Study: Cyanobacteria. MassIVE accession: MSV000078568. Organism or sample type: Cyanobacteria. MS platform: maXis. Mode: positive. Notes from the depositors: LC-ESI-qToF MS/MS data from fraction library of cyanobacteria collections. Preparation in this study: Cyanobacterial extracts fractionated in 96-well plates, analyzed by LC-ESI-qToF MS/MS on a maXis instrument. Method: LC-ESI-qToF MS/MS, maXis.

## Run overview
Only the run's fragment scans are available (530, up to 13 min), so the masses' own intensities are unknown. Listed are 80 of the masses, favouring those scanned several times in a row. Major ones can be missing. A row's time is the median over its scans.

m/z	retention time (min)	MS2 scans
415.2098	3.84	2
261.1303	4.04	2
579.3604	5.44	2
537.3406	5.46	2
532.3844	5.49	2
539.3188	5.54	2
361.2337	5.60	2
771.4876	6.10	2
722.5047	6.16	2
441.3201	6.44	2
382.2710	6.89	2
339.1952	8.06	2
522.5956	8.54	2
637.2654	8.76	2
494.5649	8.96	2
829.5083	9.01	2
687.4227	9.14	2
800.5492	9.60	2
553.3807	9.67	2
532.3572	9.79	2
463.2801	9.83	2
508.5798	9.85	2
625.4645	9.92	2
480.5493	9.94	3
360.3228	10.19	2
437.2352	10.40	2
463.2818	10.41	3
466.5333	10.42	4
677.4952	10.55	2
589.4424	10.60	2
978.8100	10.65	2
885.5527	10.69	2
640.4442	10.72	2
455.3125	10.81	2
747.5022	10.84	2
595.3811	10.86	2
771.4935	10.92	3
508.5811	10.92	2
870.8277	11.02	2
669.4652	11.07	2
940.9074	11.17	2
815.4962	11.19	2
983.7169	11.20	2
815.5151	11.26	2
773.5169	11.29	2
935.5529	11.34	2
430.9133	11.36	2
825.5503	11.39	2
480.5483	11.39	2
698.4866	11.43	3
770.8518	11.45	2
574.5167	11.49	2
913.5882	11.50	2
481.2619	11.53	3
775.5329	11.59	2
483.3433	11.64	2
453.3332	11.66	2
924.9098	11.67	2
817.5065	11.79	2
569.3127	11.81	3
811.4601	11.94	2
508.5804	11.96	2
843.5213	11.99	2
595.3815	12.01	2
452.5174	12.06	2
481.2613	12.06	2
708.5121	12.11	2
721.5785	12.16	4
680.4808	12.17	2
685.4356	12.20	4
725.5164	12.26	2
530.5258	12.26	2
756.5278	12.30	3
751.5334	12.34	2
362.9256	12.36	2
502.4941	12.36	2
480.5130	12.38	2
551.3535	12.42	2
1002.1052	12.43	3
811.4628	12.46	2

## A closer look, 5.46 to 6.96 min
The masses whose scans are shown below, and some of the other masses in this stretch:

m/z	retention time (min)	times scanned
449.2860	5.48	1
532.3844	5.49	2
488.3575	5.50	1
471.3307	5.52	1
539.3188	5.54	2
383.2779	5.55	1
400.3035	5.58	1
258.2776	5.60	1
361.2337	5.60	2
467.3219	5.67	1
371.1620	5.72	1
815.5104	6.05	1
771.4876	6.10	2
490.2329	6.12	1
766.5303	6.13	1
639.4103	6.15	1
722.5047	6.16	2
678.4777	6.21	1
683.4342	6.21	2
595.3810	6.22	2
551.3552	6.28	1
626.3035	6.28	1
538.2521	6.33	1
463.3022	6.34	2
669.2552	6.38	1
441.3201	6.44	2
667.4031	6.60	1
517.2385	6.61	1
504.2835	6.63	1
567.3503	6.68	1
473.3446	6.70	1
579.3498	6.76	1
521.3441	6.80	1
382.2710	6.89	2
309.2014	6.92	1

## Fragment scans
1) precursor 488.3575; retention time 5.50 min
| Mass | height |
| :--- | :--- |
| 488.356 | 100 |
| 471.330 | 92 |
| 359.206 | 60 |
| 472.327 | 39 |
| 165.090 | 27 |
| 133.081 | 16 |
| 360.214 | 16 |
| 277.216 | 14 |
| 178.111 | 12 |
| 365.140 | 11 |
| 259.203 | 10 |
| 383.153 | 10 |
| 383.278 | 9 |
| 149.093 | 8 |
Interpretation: The ion is C26H50NO7+. Class: Benzene and substituted derivatives. This scan alone may not settle the call.
Assigned peaks:
- 488.356: C26H50NO7+ precursor
- 472.327: C25H46NO7+
- 471.330: C26H47O7+
- 383.278: C22H39O5+
- 359.206: C18H31O7+
- 259.203: C18H27O+
- 165.090: C10H13O2+

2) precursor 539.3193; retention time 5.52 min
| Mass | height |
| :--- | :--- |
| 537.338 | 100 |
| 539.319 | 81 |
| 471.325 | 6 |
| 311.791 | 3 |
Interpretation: The ion is C27H48NaO9+. This ion alone may not settle the call.

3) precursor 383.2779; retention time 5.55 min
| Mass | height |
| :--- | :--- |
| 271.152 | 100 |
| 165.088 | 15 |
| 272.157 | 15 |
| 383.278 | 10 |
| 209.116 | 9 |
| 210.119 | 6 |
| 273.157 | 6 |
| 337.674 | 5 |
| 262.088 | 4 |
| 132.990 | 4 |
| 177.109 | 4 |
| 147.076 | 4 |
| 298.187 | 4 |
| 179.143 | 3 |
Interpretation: Ion formula probably C22H39O5+. This ion alone may not settle the call.
Assigned peaks:
- 383.278: C22H39O5+ precursor
- 271.152: C14H23O5+
- 209.116: C12H17O3+

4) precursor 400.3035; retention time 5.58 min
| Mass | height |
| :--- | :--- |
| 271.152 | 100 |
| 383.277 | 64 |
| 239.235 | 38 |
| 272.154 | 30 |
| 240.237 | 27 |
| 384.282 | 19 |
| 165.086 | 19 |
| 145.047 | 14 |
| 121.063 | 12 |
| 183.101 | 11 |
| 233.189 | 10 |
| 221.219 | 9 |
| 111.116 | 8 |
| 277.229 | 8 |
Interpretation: Tentatively Triton X-45(n=4), CC(C)(C)CC(C)(C)c1ccc(OCCOCCOCCOCCO)cc1 (C22H38O5, [M+NH4]+). This scan alone may not settle the call.
Assigned peaks:
- 383.277: C22H39O5+
- 271.152: C14H23O5+
- 239.235: C16H31O+
- 183.101: C10H15O3+
- 121.063: C8H9O+
- 111.116: C8H15+
Possible structures for C22H38O5 [M+NH4]+ (probability):
- Triton X-45(n=4), CC(C)(C)CC(C)(C)c1ccc(OCCOCCOCCOCCO)cc1 62%
- none of these 38%

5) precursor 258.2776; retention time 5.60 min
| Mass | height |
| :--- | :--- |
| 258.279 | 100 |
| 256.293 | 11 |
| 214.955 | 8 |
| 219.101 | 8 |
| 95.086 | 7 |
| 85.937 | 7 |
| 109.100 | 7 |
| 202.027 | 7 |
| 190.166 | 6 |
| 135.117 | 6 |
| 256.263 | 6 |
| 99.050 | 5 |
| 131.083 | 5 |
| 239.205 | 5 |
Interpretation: Ion formula probably C16H36NO+. This scan alone may not settle the call.

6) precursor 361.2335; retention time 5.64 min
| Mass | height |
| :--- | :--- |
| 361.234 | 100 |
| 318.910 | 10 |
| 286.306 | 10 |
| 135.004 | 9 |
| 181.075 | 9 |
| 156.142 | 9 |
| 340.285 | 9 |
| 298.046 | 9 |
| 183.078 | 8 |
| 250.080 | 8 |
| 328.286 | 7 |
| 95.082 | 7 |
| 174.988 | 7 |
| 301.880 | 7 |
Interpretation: Ion formula probably C20H34NaO4+. This ion alone may not settle the call.

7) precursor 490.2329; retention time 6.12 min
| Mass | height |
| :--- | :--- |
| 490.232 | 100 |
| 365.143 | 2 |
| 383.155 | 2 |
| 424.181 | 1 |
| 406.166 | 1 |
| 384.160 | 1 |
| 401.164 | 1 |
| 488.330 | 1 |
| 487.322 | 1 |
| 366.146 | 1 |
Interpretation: C25H38ClNNaO5+; most likely C25H38ClNO5 as [M+Na]+. No structure assigned. This ion alone may not settle the call.
Assigned peaks:
- 490.232: C25H38ClNNaO5+ precursor
- 424.181: C20H32ClNNaO5+
- 384.160: C19H27ClNO5+

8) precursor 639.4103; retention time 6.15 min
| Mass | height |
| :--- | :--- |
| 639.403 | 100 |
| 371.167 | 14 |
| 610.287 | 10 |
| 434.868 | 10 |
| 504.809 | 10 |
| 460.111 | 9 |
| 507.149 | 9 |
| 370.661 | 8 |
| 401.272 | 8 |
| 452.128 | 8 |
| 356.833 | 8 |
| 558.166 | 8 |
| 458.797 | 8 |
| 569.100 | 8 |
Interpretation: Ion formula probably C33H60NaO10+. This ion alone may not settle the call.

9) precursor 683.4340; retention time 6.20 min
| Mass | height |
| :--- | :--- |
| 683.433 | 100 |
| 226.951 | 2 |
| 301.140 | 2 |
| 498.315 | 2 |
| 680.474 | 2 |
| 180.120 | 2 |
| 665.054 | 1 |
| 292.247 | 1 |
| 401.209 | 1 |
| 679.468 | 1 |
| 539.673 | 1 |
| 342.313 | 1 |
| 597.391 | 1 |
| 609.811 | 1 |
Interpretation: Ion formula probably C35H64NaO11+. This ion alone may not settle the call.

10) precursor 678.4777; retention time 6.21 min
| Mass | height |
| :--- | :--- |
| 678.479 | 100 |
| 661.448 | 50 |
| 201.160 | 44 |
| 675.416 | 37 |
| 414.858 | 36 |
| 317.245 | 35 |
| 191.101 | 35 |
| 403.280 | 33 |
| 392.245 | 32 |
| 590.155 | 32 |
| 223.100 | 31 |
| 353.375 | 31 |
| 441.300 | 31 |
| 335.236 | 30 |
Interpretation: Ion formula probably C35H68NO11+. This scan alone may not settle the call. Much of the strong signal is not assigned to this ion.

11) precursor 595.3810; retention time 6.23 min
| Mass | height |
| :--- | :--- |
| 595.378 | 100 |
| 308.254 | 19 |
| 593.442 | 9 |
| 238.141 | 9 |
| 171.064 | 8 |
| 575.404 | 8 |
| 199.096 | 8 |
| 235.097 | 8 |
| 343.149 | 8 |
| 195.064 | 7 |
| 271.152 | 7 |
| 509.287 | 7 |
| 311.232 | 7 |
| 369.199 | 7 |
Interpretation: Ion formula probably C31H56NaO9+. This ion alone may not settle the call.

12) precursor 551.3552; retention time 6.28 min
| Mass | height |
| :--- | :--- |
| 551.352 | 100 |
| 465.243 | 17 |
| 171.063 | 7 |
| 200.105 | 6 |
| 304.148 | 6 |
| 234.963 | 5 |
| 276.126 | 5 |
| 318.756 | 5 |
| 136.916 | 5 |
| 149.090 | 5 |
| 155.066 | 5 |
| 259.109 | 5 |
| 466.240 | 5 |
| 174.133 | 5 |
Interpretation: [M+Na]+ of C29H52O8; a weak lead is CCCCCCCCCc1ccc(OCCOCCOCCOCCOCCOCCOCCO)cc1 or something close to it. This ion alone may not settle the call.
Assigned peaks:
- 551.352: C29H52NaO8+ precursor
- 465.243: C23H38NaO8+
- 155.066: C6H12NaO3+

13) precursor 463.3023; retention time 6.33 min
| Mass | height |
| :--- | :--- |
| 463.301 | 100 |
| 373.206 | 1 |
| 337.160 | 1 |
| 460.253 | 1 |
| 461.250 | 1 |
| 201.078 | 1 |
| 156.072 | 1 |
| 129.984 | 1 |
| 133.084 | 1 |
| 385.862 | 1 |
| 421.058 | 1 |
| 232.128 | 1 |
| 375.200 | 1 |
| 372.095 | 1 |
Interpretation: Ion formula probably C25H44NaO6+. This ion alone may not settle the call.

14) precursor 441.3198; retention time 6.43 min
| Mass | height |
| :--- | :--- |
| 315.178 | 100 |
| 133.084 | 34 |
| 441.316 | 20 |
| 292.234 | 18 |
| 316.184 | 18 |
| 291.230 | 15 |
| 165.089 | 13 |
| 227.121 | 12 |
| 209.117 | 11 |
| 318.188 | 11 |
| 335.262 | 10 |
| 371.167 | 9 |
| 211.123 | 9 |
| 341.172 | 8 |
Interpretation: Ion formula probably C25H45O6+. This scan alone may not settle the call.
Assigned peaks:
- 441.316: C25H45O6+ precursor
- 315.178: C16H27O6+
- 291.230: C19H31O2+
- 209.117: C12H17O3+
- 165.089: C10H13O2+
Possible structures for C25H44O6 [M+H]+ (probability):
- CCCCCCC(C)(C)c1ccc(OCCOCCOCCOCCOCCO)cc1 21%
- CCCCCCCCCc1ccc(OCCOCCOCCOCCOCCO)cc1 11%
- none of these 68%

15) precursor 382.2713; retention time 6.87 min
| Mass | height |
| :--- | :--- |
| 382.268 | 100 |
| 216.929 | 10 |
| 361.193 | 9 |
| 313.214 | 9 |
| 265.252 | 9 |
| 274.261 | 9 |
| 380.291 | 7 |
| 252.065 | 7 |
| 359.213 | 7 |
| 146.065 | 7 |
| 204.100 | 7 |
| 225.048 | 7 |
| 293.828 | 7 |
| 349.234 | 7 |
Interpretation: The ion is C23H37NNaO2+. This ion alone may not settle the call.

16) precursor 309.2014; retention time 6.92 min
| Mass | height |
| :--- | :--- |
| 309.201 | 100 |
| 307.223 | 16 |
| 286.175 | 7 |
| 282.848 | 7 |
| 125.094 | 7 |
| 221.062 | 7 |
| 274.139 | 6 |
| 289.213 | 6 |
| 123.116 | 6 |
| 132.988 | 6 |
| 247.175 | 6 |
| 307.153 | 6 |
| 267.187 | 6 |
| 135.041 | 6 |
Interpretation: Ion formula probably C16H30NaO4+. This scan alone may not settle the call.

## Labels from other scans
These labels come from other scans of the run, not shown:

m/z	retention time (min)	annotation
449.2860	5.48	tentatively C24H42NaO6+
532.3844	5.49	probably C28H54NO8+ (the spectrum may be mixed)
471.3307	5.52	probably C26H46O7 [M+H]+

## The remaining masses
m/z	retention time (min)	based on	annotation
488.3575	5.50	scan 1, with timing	probably [M+NH4]+ of the molecule that gives 471.3307 (C26H46O7)
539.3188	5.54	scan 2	probably C27H48NaO9+
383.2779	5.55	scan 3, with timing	probably [M+H]+ of the molecule that gives 400.3035 (tentatively Triton X-45(n=4)), usually a lab contaminant
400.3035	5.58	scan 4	tentatively Triton X-45(n=4), C22H38O5 [M+NH4]+, usually a lab contaminant
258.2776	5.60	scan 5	tentatively C16H36NO+
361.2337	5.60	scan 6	tentatively C20H34NaO4+
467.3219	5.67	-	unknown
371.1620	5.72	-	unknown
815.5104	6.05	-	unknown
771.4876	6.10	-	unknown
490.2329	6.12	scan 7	probably C25H38ClNO5 [M+Na]+
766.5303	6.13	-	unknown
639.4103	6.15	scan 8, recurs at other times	tentatively C33H60NaO10+ (perhaps background, or a peak's tail)
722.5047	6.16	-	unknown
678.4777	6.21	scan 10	tentatively C35H68NO11+ (the spectrum may be mixed)
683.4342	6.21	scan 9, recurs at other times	tentatively C35H64NaO11+ (perhaps background, or a peak's tail)
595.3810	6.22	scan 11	tentatively C31H56NaO9+
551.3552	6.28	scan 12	tentatively CCCCCCCCCc1ccc(OCCOCCOCCOCCOCCOCCOCCO)cc1 or an isomer, C29H52O8 [M+Na]+, usually a lab contaminant
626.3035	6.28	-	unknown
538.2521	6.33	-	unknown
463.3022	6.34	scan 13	tentatively C25H44NaO6+
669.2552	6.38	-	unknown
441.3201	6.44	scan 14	tentatively C25H45O6+
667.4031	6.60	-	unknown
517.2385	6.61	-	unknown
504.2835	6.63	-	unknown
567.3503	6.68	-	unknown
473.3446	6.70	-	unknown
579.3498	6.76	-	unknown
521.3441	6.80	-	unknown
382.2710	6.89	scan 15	probably C23H37NNaO2+
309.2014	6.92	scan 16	tentatively C16H30NaO4+

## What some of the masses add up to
- At 5.52 min, 2 masses probably come from one molecule, C26H46O7: 471.3307 [M+H]+ and 488.3575 [M+NH4]+.
- At 5.58 min, 2 masses probably come from one molecule, tentatively Triton X-45(n=4) (C22H38O5), usually a lab contaminant: 400.3035 [M+NH4]+ and 383.2779 [M+H]+.